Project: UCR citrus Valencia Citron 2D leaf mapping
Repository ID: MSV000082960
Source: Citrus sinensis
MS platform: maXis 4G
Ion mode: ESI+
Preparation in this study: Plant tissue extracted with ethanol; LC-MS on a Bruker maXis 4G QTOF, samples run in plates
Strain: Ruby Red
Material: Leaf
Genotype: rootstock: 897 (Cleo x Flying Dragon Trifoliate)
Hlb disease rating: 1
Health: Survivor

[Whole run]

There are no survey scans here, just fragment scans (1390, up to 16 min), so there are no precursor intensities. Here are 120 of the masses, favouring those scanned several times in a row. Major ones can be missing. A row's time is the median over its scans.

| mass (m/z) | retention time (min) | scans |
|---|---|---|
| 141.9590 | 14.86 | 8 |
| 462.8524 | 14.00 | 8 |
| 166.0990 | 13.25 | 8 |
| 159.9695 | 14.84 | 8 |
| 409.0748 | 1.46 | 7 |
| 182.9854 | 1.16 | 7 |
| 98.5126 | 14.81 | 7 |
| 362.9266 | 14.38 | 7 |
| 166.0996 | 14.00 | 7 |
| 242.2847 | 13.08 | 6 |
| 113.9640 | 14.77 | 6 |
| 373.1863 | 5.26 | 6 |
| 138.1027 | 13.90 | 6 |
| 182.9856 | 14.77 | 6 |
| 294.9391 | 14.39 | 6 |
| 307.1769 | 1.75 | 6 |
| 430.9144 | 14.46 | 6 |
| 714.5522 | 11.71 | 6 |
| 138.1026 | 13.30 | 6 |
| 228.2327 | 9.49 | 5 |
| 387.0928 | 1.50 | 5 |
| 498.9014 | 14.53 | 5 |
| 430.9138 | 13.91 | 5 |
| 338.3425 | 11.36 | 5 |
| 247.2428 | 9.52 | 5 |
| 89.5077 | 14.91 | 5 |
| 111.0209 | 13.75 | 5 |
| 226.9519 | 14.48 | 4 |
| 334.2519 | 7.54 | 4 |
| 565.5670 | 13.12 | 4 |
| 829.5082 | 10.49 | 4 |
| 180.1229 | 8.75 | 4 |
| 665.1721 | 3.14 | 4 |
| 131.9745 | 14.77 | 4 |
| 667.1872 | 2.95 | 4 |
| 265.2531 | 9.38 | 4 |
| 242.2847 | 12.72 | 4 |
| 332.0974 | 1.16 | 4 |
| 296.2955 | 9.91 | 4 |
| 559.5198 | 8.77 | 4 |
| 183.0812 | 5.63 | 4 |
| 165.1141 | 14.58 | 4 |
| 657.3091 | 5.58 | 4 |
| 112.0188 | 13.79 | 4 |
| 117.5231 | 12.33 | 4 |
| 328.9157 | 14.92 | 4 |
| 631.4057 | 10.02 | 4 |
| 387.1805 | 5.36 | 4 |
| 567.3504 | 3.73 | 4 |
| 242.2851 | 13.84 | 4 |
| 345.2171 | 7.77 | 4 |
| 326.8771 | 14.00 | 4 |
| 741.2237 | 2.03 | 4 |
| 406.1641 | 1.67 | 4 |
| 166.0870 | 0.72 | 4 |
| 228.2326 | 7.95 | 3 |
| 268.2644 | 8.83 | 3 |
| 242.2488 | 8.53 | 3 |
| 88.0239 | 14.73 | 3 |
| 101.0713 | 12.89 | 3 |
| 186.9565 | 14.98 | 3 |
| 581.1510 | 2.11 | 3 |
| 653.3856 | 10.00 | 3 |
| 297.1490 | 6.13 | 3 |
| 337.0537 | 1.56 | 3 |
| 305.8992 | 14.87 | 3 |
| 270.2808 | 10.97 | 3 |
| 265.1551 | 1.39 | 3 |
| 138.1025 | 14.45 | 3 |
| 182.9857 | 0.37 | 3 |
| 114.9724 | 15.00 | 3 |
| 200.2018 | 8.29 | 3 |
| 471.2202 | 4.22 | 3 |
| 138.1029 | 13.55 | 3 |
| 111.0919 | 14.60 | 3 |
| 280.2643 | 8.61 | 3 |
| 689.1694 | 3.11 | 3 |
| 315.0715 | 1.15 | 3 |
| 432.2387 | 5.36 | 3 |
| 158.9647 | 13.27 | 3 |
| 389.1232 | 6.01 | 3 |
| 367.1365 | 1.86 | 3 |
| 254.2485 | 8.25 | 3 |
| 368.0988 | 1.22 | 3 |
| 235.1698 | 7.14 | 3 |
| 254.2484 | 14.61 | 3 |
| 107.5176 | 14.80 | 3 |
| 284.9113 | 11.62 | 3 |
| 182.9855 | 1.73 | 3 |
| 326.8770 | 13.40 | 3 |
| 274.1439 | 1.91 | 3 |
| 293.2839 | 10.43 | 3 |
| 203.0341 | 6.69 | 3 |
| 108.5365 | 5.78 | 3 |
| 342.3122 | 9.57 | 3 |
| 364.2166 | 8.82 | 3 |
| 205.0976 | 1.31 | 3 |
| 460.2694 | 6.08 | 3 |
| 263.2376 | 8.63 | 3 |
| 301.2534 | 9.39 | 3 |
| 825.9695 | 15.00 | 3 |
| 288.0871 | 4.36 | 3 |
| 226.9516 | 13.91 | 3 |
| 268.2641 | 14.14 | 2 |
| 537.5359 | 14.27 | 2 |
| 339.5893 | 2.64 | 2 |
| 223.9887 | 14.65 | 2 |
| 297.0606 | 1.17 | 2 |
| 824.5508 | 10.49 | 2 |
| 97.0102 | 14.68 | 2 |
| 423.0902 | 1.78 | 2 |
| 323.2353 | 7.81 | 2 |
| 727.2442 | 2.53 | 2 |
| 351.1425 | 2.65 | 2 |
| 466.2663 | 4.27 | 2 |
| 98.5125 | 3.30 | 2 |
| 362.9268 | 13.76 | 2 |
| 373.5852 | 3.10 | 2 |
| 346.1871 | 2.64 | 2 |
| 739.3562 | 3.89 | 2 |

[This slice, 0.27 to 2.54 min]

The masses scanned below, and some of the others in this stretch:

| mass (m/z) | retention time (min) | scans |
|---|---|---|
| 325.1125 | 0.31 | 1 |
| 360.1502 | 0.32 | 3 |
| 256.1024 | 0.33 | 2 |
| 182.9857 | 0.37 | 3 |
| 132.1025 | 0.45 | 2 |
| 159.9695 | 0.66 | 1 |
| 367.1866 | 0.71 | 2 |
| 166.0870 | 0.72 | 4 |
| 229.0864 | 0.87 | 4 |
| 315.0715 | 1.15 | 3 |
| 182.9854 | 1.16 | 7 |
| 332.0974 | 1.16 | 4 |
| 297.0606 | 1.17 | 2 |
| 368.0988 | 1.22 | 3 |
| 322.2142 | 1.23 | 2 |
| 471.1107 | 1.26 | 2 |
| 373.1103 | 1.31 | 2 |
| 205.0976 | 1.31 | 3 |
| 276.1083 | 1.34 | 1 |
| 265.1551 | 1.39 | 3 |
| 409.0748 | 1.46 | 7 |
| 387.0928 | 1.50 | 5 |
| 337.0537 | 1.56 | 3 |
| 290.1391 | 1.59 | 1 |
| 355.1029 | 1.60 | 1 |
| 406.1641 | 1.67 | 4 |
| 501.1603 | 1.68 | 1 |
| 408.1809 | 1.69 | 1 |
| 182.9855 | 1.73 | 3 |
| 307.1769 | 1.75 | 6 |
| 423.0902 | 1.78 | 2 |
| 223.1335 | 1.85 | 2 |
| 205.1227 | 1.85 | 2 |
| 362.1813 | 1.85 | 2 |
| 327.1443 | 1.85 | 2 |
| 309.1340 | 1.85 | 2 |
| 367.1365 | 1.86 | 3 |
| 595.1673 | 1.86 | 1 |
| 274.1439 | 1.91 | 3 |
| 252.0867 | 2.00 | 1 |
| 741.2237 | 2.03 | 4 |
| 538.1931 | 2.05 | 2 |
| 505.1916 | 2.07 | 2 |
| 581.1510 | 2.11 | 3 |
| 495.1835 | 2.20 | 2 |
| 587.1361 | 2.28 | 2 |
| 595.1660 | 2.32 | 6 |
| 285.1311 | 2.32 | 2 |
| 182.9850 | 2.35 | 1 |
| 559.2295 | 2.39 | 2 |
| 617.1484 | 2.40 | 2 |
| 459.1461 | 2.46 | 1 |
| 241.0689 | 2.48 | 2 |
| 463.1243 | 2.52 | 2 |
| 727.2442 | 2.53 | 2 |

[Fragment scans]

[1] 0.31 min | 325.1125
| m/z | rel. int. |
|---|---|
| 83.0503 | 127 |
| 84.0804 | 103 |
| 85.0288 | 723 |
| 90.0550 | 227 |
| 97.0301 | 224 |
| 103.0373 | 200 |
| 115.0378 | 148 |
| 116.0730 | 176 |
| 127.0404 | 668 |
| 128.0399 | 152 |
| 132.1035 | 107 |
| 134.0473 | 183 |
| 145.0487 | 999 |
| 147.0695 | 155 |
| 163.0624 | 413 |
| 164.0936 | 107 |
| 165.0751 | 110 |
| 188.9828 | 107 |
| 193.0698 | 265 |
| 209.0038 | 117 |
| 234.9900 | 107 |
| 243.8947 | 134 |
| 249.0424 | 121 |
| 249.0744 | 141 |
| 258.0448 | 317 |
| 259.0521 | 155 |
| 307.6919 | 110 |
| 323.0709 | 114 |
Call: Neutral losses: C5H8O4 to 193.0698, C6H12O6 to 145.0487. Small ions: 90.0550 C3H8NO2+, 85.0288 C4H5O2+, 84.0804 C5H10N+, 83.0503 C5H7O+.

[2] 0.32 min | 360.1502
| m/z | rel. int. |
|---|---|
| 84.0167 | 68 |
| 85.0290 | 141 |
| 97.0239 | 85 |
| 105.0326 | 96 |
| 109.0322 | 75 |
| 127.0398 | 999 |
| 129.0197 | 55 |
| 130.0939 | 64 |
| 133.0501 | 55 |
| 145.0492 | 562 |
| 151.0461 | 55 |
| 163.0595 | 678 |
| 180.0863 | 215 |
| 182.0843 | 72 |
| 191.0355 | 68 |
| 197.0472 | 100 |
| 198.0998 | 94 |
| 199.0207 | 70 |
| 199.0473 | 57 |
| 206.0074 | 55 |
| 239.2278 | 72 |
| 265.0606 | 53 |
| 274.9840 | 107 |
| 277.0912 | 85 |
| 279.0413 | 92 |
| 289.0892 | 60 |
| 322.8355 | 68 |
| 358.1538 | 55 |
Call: Composition C12H26NO11+; not identified further.
Peaks: 85.0290 = C4H5O2+ | 105.0326 = C7H5O+ | 127.0398 = C6H7O3+ | 133.0501 = C5H9O4+ | 145.0492 = C6H9O4+ | 163.0595 = C6H11O5+ | 180.0863 = C6H14NO5+ | 191.0355 = C10H7O4+ | 277.0912 = C11H17O8+ | 289.0892 = C12H17O8+

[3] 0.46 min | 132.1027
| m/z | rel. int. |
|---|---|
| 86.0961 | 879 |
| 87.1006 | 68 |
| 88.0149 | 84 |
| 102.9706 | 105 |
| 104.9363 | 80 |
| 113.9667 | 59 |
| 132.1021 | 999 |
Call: Likely formula C6H13NO2 ([M+H]+, ion C6H14NO2+).
Peaks: 86.0961 = C5H12N+ (loss of CH2O2) | 132.1021 = C6H14NO2+ precursor
Structure candidates for C6H13NO2 [M+H]+, most likely first: Leucine, CC(C)CC(N)C(=O)O: 35% | something else: 65%

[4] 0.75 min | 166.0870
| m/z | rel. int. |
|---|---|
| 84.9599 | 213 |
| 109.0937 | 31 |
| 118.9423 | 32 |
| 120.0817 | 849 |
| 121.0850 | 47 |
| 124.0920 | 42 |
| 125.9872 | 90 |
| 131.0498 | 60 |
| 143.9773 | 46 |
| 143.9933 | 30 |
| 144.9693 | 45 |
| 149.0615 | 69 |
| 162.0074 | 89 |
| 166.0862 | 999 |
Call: Phenylalanine, NC(Cc1ccccc1)C(=O)O; C9H11NO2, [M+H]+. No standard was run. Likely class: Carboxylic acids and derivatives.
Peaks: 120.0817 = C8H10N+ phenylalanine immonium | 131.0498 = C9H7O+ (loss of H2O + NH3) | 166.0862 = C9H12NO2+ precursor
Structure candidates for C9H11NO2 [M+H]+, most likely first: Phenylalanine, NC(Cc1ccccc1)C(=O)O: 97% | something else: 3%

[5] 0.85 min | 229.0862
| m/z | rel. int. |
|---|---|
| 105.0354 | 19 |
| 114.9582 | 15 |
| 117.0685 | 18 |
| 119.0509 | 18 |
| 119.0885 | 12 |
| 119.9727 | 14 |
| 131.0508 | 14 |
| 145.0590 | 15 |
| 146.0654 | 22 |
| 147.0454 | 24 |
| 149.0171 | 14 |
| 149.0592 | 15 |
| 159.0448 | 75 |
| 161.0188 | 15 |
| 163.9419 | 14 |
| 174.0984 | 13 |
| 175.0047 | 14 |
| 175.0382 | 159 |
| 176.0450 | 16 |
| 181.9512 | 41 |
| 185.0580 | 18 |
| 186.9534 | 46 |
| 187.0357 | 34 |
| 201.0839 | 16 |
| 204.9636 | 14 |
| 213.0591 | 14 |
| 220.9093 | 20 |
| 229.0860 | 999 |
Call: Composition C14H13O3+; not identified further. Likely class: Coumarins and derivatives.
Peaks: 117.0685 = C9H9+ | 147.0454 = C9H7O2+ (loss of C5H6O) | 149.0592 = C9H9O2+ (loss of C5H4O) | 159.0448 = C10H7O2+ (loss of C4H6O) | 175.0382 = C10H7O3+ (loss of C4H6) | 185.0580 = C12H9O2+ (loss of C2H4O) | 229.0860 = C14H13O3+ precursor
Structure candidates for C14H14O4 [M+H-H2O]+, most likely first: Marmesin, CC(C)(O)C1Cc2cc3ccc(=O)oc3cc2O1: 10% | Aegelinol, CC1(C)Oc2cc3oc(=O)ccc3cc2CC1O: 3% | something else: 87%

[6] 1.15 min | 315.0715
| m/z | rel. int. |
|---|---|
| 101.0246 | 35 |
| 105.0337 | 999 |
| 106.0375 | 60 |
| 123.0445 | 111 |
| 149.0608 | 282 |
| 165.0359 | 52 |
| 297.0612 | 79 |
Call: [M+H]+ of C13H14O9; best candidate, uncertain: 2-benzoyloxy-3,4,5-trihydroxyhexanedioic acid, O=C(OC(C(=O)O)C(O)C(O)C(O)C(=O)O)c1ccccc1.
Peaks: 105.0337 = C7H5O+ | 123.0445 = C7H7O2+ | 149.0608 = C9H9O2+ | 297.0612 = C13H13O8+ (loss of H2O)
Structure candidates for C13H14O9 [M+H]+, most likely first: 2-benzoyloxy-3,4,5-trihydroxyhexanedioic acid, O=C(OC(C(=O)O)C(O)C(O)C(O)C(=O)O)c1ccccc1: 63% | something else: 37%

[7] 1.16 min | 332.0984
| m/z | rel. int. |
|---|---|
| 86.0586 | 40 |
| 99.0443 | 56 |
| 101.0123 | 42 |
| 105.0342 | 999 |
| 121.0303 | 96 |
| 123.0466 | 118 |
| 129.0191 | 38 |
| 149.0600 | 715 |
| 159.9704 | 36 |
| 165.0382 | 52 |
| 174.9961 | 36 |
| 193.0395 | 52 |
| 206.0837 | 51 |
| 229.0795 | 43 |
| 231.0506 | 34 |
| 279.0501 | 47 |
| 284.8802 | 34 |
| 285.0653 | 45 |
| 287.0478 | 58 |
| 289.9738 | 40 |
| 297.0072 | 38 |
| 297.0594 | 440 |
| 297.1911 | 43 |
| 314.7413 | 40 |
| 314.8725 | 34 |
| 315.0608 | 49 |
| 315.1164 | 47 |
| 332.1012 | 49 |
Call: Comes out with scan 6, and the two masses fit one molecule, C13H14O9, as [M+H]+ there and [M+NH4]+ here. So this ion is probably C13H18NO9+.
Peaks: 99.0443 = C5H7O2+ | 105.0342 = C7H5O+ | 149.0600 = C9H9O2+ | 165.0382 = C5H9O6+ | 279.0501 = C13H11O7+ (loss of 2 H2O + NH3) | 297.0594 = C13H13O8+ (loss of H2O + NH3) | 332.1012 = C13H18NO9+ precursor
Structure candidates for C13H14O9 [M+NH4]+, most likely first: 2-benzoyloxy-3,4,5-trihydroxyhexanedioic acid, O=C(OC(C(=O)O)C(O)C(O)C(O)C(=O)O)c1ccccc1: 50% | O=C(OC(C(O)C(=O)O)C(O)C(O)C(=O)O)c1ccccc1 (in silico): 4% | something else: 46%

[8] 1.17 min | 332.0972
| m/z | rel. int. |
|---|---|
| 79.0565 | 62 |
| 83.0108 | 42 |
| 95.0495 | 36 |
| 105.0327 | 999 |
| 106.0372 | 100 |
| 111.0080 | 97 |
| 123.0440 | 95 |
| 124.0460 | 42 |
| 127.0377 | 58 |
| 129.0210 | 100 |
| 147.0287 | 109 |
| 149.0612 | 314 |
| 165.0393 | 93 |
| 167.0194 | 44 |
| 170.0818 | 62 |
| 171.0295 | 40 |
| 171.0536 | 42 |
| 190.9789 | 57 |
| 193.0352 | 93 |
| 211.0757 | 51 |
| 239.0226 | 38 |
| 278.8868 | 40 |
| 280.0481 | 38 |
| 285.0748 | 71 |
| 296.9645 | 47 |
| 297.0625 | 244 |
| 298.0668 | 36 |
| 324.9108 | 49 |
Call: Appears at about the same time as scan 6, and together they fit one molecule, C13H14O9, as [M+H]+ there and [M+NH4]+ here. So this ion is probably C13H18NO9+.
Peaks: 105.0327 = C7H5O+ | 111.0080 = C5H3O3+ | 123.0440 = C7H7O2+ | 127.0377 = C6H7O3+ | 147.0287 = C5H7O5+ | 165.0393 = C5H9O6+ | 167.0194 = C4H7O7+ | 170.0818 = C8H12NO3+ | 171.0295 = C7H7O5+ | 193.0352 = C6H9O7+ | 297.0625 = C13H13O8+ (loss of H2O + NH3)
Structure candidates for C13H14O9 [M+NH4]+, most likely first: 2-benzoyloxy-3,4,5-trihydroxyhexanedioic acid, O=C(OC(C(=O)O)C(O)C(O)C(O)C(=O)O)c1ccccc1: 50% | O=C(OC(C(O)C(=O)O)C(O)C(O)C(=O)O)c1ccccc1 (in silico): 4% | something else: 46%

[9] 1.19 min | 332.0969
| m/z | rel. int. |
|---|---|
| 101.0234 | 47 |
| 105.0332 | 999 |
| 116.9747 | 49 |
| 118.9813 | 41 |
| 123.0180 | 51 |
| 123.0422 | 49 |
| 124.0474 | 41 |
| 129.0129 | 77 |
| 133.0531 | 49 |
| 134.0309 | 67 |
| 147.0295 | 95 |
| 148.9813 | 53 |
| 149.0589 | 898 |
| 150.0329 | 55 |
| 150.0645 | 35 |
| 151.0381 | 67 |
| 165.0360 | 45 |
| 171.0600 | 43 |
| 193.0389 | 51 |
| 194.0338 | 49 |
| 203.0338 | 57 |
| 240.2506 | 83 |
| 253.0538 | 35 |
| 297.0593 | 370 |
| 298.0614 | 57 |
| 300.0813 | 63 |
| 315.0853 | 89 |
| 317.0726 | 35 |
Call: Appears at about the same time as scan 6, and together they fit one molecule, C13H14O9, as [M+H]+ there and [M+NH4]+ here. The ion is then C13H18NO9+.
Peaks: 101.0234 = C4H5O3+ | 105.0332 = C7H5O+ | 147.0295 = C5H7O5+ | 149.0589 = C9H9O2+ | 151.0381 = C8H7O3+ | 203.0338 = C11H7O4+ | 297.0593 = C13H13O8+ (loss of H2O + NH3)
Structure candidates for C13H14O9 [M+NH4]+, most likely first: 2-benzoyloxy-3,4,5-trihydroxyhexanedioic acid, O=C(OC(C(=O)O)C(O)C(O)C(O)C(=O)O)c1ccccc1: 50% | O=C(OC(C(O)C(=O)O)C(O)C(O)C(=O)O)c1ccccc1 (in silico): 4% | something else: 46%

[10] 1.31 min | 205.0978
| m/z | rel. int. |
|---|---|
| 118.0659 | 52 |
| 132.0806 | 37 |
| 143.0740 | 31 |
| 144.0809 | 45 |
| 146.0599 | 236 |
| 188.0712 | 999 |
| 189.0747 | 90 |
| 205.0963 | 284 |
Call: Putatively Tryptophan (C11H12N2O2, [M+H]+): NC(Cc1c[nH]c2ccccc12)C(=O)O The spectrum does not separate it from O=C(O)CNCc1c[nH]c2ccccc12.
Peaks: 118.0659 = C8H8N+ (loss of C3H5NO2) | 132.0806 = C9H10N+ (loss of C2H3NO2) | 144.0809 = C10H10N+ (loss of CH3NO2) | 146.0599 = C9H8NO+ (loss of C2H5NO) | 188.0712 = C11H10NO2+ (loss of NH3) | 205.0963 = C11H13N2O2+ precursor

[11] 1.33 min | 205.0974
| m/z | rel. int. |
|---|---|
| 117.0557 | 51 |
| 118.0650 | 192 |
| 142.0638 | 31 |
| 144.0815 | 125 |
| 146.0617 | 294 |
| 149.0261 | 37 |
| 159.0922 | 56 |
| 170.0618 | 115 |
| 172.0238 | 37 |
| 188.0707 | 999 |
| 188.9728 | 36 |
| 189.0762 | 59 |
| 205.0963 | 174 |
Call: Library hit: Tryptophan; C11H12N2O2; [M+H]+; NC(Cc1c[nH]c2ccccc12)C(=O)O. The spectrum does not separate it from O=C(O)CNCc1c[nH]c2ccccc12. Compound class: Indoles and derivatives.
Peaks: 118.0650 = C8H8N+ (loss of C3H5NO2) | 142.0638 = C10H8N+ (loss of CH5NO2) | 144.0815 = C10H10N+ (loss of CH3NO2) | 159.0922 = C10H11N2+ (loss of CH2O2) | 188.0707 = C11H10NO2+ (loss of NH3) | 205.0963 = C11H13N2O2+ precursor

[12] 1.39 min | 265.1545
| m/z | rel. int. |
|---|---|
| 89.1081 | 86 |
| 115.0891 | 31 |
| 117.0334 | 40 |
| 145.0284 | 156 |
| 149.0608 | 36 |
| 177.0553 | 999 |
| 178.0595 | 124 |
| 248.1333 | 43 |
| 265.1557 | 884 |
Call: [M+H]+ of Feruloylputrescine (C14H20N2O3); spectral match. COc1cc(C=CC(=O)NCCCCN)ccc1O. Class: Phenylpropanoids and polyketides / Cinnamic acids and derivatives.
Peaks: 89.1081 = C4H13N2+ (*NCCCCN) | 117.0334 = C8H5O+ | 145.0284 = C9H5O2+ | 149.0608 = C9H9O2+ (*C=Cc1ccc(O)c(OC)c1) | 177.0553 = C10H9O3+ feruloyl acylium | 265.1557 = C14H21N2O3+ precursor

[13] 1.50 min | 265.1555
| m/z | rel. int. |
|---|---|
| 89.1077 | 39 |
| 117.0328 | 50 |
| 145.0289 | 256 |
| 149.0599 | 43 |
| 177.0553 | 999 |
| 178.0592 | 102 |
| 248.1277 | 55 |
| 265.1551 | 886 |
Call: Feruloylputrescine, C14H20N2O3, [M+H]+, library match (level 2). SMILES COc1cc(C=CC(=O)NCCCCN)ccc1O. Belongs to Phenylpropanoids and polyketides > Cinnamic acids and derivatives.
Peaks: 89.1077 = C4H13N2+ (*NCCCCN) | 117.0328 = C8H5O+ | 145.0289 = C9H5O2+ | 149.0599 = C9H9O2+ (*C=Cc1ccc(O)c(OC)c1) | 177.0553 = C10H9O3+ feruloyl acylium | 248.1277 = C14H18NO3+ (loss of NH3) | 265.1551 = C14H21N2O3+ precursor

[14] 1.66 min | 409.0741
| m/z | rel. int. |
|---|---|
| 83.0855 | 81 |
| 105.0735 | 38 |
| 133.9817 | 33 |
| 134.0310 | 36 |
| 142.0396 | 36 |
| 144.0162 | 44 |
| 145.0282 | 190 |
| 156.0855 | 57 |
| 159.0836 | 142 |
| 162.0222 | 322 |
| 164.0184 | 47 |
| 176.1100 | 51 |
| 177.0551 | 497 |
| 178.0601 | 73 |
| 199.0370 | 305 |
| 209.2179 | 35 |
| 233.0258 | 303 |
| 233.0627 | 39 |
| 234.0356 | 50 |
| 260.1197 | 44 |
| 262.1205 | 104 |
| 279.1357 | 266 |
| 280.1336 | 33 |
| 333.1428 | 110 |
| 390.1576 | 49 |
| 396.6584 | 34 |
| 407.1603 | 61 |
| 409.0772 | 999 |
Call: Likely O-Feruloylgalactaric acid, COc1cc(C=CC(=O)OC(C(=O)O)C(O)C(O)C(O)C(=O)O)ccc1O or a close isomer (C16H18O11, [M+Na]+). Likely class: Organooxygen compounds.
Peaks: 83.0855 = C6H11+ | 145.0282 = C9H5O2+ | 177.0551 = C10H9O3+ | 233.0258 = C6H10NaO8+ | 409.0772 = C16H18NaO11+ precursor
Structure candidates for C16H18O11 [M+Na]+, most likely first: O-Feruloylgalactaric acid, COc1cc(C=CC(=O)OC(C(=O)O)C(O)C(O)C(O)C(=O)O)ccc1O: 49% | something else: 51%

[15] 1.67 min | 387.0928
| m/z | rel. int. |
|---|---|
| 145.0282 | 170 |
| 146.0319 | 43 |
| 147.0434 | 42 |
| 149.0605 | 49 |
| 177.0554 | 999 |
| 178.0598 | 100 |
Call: Elutes with scan 14, and the two masses fit one molecule, C16H18O11, as [M+Na]+ there and [M+H]+ here. The ion is then C16H19O11+.
Peaks: 145.0282 = C9H5O2+ | 147.0434 = C9H7O2+ | 149.0605 = C9H9O2+ | 177.0554 = C10H9O3+

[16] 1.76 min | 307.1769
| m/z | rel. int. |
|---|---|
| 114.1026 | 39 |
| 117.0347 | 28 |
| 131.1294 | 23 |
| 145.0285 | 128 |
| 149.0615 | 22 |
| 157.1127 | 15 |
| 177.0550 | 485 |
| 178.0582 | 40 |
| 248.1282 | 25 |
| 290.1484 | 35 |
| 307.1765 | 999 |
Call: Putatively Feruloyl agmatine (C15H22N4O3, [M+H]+): COc1cc(C=CC(=O)NCCCCN=C(N)N)ccc1O. Belongs to Phenylpropanoids and polyketides > Cinnamic acids and derivatives.
Peaks: 114.1026 = C5H12N3+ (*CCCCN=C(N)N) | 117.0347 = C8H5O+ | 131.1294 = C5H15N4+ (*NCCCCN=C(N)N) | 145.0285 = C9H5O2+ | 177.0550 = C10H9O3+ feruloyl acylium | 248.1282 = C14H18NO3+ (*CCCCNC(=O)C=Cc1ccc(O)c(OC)c1) | 290.1484 = C15H20N3O3+ (loss of NH3) | 307.1765 = C15H23N4O3+ precursor

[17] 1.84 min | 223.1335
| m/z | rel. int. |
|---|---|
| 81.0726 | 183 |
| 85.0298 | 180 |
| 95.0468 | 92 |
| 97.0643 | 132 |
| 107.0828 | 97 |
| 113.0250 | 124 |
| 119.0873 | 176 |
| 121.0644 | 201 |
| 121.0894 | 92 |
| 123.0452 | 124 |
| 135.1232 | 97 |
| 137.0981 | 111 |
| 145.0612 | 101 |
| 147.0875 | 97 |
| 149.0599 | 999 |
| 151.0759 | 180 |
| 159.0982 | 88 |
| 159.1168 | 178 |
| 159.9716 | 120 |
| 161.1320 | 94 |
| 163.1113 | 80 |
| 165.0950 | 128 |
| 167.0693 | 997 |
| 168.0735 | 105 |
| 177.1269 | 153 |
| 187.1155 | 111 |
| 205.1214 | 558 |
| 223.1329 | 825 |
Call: Composition C13H19O3+; not identified further.
Peaks: 85.0298 = C4H5O2+ | 97.0643 = C6H9O+ | 121.0644 = C8H9O+ | 123.0452 = C7H7O2+ | 149.0599 = C9H9O2+ (loss of C4H10O) | 151.0759 = C9H11O2+ (loss of C4H8O) | 159.1168 = C12H15+ (loss of CH2O2 + H2O) | 161.1320 = C12H17+ (loss of CH2O3) | 163.1113 = C11H15O+ (loss of C2H4O2) | 167.0693 = C9H11O3+ (loss of C4H8) | 177.1269 = C12H17O+ (loss of CH2O2) | 205.1214 = C13H17O2+ (loss of H2O) | 223.1329 = C13H19O3+ precursor

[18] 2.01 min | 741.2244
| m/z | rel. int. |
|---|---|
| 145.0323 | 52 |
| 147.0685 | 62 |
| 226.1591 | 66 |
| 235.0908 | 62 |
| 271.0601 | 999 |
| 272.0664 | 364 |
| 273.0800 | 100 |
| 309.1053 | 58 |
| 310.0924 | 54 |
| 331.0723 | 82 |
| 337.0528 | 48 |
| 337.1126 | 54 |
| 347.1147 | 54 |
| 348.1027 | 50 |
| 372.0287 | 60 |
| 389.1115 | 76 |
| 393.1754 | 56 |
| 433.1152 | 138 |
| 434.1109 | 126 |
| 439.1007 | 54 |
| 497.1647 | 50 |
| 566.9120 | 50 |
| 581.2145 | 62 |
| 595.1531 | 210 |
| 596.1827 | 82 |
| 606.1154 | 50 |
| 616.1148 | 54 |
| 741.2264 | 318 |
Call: Likely formula C33H40O19 ([M+H]+, ion C33H41O19+).
Peaks: 271.0601 = C15H11O5+ | 273.0800 = C8H17O10+ | 337.0528 = C15H13O9+ | 337.1126 = C13H21O10+ | 347.1147 = C18H19O7+ | 393.1754 = C17H29O10+ | 439.1007 = C23H19O9+ | 497.1647 = C23H29O12+ | 595.1531 = C23H31O18+ | 741.2264 = C33H41O19+ precursor

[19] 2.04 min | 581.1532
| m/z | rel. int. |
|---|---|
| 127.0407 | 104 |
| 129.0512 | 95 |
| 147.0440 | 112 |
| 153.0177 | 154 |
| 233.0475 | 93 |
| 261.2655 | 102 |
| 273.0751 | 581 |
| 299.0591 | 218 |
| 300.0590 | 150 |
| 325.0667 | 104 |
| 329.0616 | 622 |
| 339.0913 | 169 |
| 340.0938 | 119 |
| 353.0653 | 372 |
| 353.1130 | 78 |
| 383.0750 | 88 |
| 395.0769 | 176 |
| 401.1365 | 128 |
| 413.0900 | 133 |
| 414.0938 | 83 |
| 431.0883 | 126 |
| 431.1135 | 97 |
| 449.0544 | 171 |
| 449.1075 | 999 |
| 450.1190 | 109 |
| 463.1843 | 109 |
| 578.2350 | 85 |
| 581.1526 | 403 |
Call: Composition C26H29O15+; not identified further. Likely class: Flavonoids.
Peaks: 147.0440 = C9H7O2+ | 153.0177 = C7H5O4+ | 273.0751 = C15H13O5+ | 299.0591 = C9H15O11+ | 339.0913 = C12H19O11+ | 353.0653 = C19H13O7+ | 383.0750 = C20H15O8+ | 401.1365 = C25H21O5+ | 431.1135 = C25H19O7+ | 449.0544 = C16H17O15+ | 449.1075 = C21H21O11+ | 581.1526 = C26H29O15+ precursor

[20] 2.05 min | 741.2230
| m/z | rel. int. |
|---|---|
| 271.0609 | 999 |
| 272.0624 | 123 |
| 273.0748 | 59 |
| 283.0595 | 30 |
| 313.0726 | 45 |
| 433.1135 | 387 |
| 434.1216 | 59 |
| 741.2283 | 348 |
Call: Composition C33H41O19+; not identified further. Likely class: Flavonoids.
Peaks: 271.0609 = C15H11O5+ | 273.0748 = C15H13O5+ | 313.0726 = C17H13O6+ | 433.1135 = C21H21O10+ | 741.2283 = C33H41O19+ precursor
Structure candidates, most likely first: Pelargonidin 3-robinobioside-5-glucoside, CC1OC(OCC2OC(Oc3cc4c(OC5OC(CO)C(O)C(O)C5O)cc(O)cc4[o+]c3-c3ccc(O)cc3)C(O)C(O)C2O)C(O)C(O)C1O as [M]+: 15% | CC1OC(OC2C(Oc3cc(O)c4c(=O)cc(-c5ccc(OC6OC(CO)C(O)C(O)C6O)cc5)oc4c3)OC(CO)C(O)C2O)C(O)C(O)C1O as [M+H]+: 6% | CC1OC(OCC2OC(Oc3cc4c(O)cc(OC5OC(CO)C(O)C(O)C5O)cc4[o+]c3-c3ccc(O)cc3)C(O)C(O)C2O)C(O)C(O)C1O as [M]+: 3% | something else: 76%

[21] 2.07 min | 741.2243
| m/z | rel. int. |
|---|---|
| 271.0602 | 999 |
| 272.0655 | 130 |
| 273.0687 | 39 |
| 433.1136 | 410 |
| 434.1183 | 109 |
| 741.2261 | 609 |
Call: Composition C33H41O19+; not identified further. Likely class: Flavonoids.
Peaks: 271.0602 = C15H11O5+ | 433.1136 = C21H21O10+ | 741.2261 = C33H41O19+ precursor
Structure candidates, most likely first: Pelargonidin 3-robinobioside-5-glucoside, CC1OC(OCC2OC(Oc3cc4c(OC5OC(CO)C(O)C(O)C5O)cc(O)cc4[o+]c3-c3ccc(O)cc3)C(O)C(O)C2O)C(O)C(O)C1O as [M]+: 15% | CC1OC(OC2C(Oc3cc(O)c4c(=O)cc(-c5ccc(OC6OC(CO)C(O)C(O)C6O)cc5)oc4c3)OC(CO)C(O)C2O)C(O)C(O)C1O as [M+H]+: 6% | CC1OC(OCC2OC(Oc3cc4c(O)cc(OC5OC(CO)C(O)C(O)C5O)cc4[o+]c3-c3ccc(O)cc3)C(O)C(O)C2O)C(O)C(O)C1O as [M]+: 3% | something else: 76%

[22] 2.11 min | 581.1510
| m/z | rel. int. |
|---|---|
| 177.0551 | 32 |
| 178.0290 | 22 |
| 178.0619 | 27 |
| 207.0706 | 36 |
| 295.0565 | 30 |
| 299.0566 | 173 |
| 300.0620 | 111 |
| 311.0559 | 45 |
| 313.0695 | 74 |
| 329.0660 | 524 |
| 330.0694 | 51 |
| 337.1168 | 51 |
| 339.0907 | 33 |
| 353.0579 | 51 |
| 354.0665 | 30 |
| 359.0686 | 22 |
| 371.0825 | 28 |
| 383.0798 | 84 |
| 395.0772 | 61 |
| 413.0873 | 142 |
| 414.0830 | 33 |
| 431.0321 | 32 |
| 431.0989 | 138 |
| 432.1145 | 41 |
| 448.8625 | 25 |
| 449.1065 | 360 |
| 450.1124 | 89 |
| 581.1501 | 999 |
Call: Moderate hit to 2''-O-beta-D-Xylopyranosylorientin, O=c1cc(-c2ccc(O)c(O)c2)oc2c(C3OC(CO)C(O)C(O)C3OC3OCC(O)C(O)C3O)c(O)cc(O)c12; C26H28O15 as [M+H]+. The formula is firmer than the structure.
Peaks: 299.0566 = C16H11O6+ | 311.0559 = C17H11O6+ | 313.0695 = C17H13O6+ | 329.0660 = C17H13O7+ | 383.0798 = C13H19O13+ | 413.0873 = C21H17O9+ | 449.1065 = C21H21O11+ | 581.1501 = C26H29O15+ precursor

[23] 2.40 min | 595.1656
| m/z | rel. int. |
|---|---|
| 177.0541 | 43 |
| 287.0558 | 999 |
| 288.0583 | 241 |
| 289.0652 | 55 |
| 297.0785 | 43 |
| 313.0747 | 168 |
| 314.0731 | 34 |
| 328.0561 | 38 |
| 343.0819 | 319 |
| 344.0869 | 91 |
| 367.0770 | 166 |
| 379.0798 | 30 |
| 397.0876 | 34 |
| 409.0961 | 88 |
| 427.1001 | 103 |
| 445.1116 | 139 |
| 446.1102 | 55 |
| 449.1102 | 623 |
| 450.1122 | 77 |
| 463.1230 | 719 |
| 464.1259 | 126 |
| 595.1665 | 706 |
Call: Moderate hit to kaempferol-3-O-rutinoside, CC1OC(OCC2OC(Oc3c(-c4ccc(O)cc4)oc4cc(O)cc(O)c4c3=O)C(O)C(O)C2O)C(O)C(O)C1O; C27H30O15 as [M+H]+. The formula is firmer than the structure.
Peaks: 287.0558 = C15H11O6+ | 449.1102 = C21H21O11+ | 463.1230 = C22H23O11+ | 595.1665 = C27H31O15+ precursor

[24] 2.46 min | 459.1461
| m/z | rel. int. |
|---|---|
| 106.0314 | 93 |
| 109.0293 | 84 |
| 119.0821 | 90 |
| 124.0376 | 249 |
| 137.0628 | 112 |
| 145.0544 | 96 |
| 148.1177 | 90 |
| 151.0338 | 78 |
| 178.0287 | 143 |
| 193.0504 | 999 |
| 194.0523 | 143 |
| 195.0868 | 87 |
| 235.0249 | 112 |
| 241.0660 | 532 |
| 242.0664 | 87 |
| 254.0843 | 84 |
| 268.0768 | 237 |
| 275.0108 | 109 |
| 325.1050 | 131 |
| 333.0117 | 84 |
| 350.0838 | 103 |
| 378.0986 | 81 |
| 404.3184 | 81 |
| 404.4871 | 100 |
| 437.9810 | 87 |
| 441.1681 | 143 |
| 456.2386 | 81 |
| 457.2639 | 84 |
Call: Best ion formula, uncertain: C18H28NaO12+. Another ion of the same compound would help confirm this.
Peaks: 109.0293 = C6H5O2+ | 193.0504 = C10H9O4+ | 195.0868 = C7H15O6+ | 235.0249 = C11H7O6+

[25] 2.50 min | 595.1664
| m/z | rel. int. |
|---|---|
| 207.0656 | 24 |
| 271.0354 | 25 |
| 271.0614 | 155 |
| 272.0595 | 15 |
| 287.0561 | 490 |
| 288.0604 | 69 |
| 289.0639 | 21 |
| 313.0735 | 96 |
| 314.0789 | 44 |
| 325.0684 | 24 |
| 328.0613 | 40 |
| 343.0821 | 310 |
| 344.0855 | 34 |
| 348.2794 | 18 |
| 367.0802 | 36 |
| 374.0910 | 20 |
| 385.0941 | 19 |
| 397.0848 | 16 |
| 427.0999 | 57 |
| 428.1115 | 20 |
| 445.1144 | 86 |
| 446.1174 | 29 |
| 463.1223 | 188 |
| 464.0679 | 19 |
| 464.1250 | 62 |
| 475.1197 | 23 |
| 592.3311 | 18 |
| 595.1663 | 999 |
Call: Composition C27H31O15+; not identified further.
Peaks: 207.0656 = C11H11O4+ | 271.0614 = C15H11O5+ | 287.0561 = C15H11O6+ | 313.0735 = C10H17O11+ | 325.0684 = C18H13O6+ | 343.0821 = C18H15O7+ | 367.0802 = C20H15O7+ | 427.0999 = C22H19O9+ | 463.1223 = C22H23O11+ | 475.1197 = C23H23O11+ | 595.1663 = C27H31O15+ precursor

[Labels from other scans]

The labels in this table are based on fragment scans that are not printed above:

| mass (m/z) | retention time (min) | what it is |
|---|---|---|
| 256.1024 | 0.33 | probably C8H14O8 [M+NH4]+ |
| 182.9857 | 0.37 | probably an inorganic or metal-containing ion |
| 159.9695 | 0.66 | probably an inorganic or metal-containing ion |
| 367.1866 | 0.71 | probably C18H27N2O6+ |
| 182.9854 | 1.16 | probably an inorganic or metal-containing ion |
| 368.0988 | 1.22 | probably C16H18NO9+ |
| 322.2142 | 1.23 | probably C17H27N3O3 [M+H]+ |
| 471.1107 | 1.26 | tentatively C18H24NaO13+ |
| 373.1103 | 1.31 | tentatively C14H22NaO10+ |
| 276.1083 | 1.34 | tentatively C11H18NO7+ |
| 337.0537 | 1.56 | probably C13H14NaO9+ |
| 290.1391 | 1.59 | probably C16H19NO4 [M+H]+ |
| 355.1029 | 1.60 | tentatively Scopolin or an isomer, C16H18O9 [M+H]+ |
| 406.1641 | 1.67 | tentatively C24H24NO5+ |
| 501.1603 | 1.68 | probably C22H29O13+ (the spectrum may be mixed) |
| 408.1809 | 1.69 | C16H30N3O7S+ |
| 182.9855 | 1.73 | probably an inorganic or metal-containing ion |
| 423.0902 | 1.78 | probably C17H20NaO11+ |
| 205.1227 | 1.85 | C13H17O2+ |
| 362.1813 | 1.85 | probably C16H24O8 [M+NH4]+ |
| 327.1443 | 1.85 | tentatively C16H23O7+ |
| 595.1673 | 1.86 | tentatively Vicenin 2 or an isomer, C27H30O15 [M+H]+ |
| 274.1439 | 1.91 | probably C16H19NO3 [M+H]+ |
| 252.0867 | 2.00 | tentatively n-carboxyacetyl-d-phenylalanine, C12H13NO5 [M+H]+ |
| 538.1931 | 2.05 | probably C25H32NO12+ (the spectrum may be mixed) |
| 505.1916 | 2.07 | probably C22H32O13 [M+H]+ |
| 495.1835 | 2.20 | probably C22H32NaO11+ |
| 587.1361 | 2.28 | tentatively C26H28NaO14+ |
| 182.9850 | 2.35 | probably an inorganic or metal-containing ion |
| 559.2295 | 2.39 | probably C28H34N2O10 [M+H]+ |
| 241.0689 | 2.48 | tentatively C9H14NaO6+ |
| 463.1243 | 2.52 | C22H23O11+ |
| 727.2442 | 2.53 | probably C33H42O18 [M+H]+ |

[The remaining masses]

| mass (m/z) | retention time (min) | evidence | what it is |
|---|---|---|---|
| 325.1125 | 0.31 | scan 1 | unassigned |
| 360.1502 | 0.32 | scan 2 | C12H26NO11+ |
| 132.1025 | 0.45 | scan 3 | probably C6H13NO2 [M+H]+ |
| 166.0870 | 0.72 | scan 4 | Phenylalanine, C9H11NO2 [M+H]+ |
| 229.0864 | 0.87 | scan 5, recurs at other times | C14H13O3+ (perhaps background, or a peak's tail) |
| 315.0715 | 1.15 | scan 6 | tentatively 2-benzoyloxy-3,4,5-trihydroxyhexanedioic acid, C13H14O9 [M+H]+ |
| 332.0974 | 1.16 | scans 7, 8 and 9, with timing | probably [M+NH4]+ of the molecule that gives 315.0715 (C13H14O9) |
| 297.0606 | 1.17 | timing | probably [M+H-H2O]+ of the molecule that gives 315.0715 (C13H14O9) |
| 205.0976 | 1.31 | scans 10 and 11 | putatively Tryptophan or an isomer, C11H12N2O2 [M+H]+ |
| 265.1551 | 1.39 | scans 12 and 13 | putatively Feruloylputrescine, C14H20N2O3 [M+H]+ |
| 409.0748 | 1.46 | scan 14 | likely O-Feruloylgalactaric acid or an isomer, C16H18O11 [M+Na]+ |
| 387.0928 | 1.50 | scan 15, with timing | probably [M+H]+ of the molecule that gives 409.0748 (likely O-Feruloylgalactaric acid or an isomer) |
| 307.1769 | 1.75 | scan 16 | putatively Feruloyl agmatine, C15H22N4O3 [M+H]+ |
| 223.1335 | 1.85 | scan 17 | C13H19O3+ |
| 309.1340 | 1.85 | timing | probably [M+H-2H2O]+ of the molecule that gives 362.1813 (C16H24O8) |
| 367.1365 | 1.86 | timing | probably [M+Na]+ of the molecule that gives 362.1813 (C16H24O8) |
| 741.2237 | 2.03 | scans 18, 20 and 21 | probably C33H40O19 [M+H]+ |
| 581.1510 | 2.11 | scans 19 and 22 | tentatively 2''-O-beta-D-Xylopyranosylorientin or an isomer, C26H28O15 [M+H]+ |
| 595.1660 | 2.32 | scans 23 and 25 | tentatively kaempferol-3-O-rutinoside or an isomer, C27H30O15 [M+H]+ |
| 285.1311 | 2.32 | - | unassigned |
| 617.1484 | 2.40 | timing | probably [M+Na]+ of the molecule that gives 595.1660 (tentatively kaempferol-3-O-rutinoside or an isomer) |
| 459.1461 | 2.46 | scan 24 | tentatively C18H28NaO12+ |

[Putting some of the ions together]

- At 1.15 min, 3 masses probably come from one molecule, tentatively 2-benzoyloxy-3,4,5-trihydroxyhexanedioic acid (C13H14O9): 315.0715 [M+H]+, 332.0974 [M+NH4]+ and 297.0606 [M+H-H2O]+.
- At 1.46 min, 2 masses probably come from one molecule, likely O-Feruloylgalactaric acid or an isomer (C16H18O11): 409.0748 [M+Na]+ and 387.0928 [M+H]+.
- At 1.85 min, 3 masses probably come from one molecule, C16H24O8: 362.1813 [M+NH4]+, 367.1365 [M+Na]+ and 309.1340 [M+H-2H2O]+.
- At 2.32 min, 2 masses probably come from one molecule, tentatively kaempferol-3-O-rutinoside or an isomer (C27H30O15): 595.1660 [M+H]+ and 617.1484 [M+Na]+.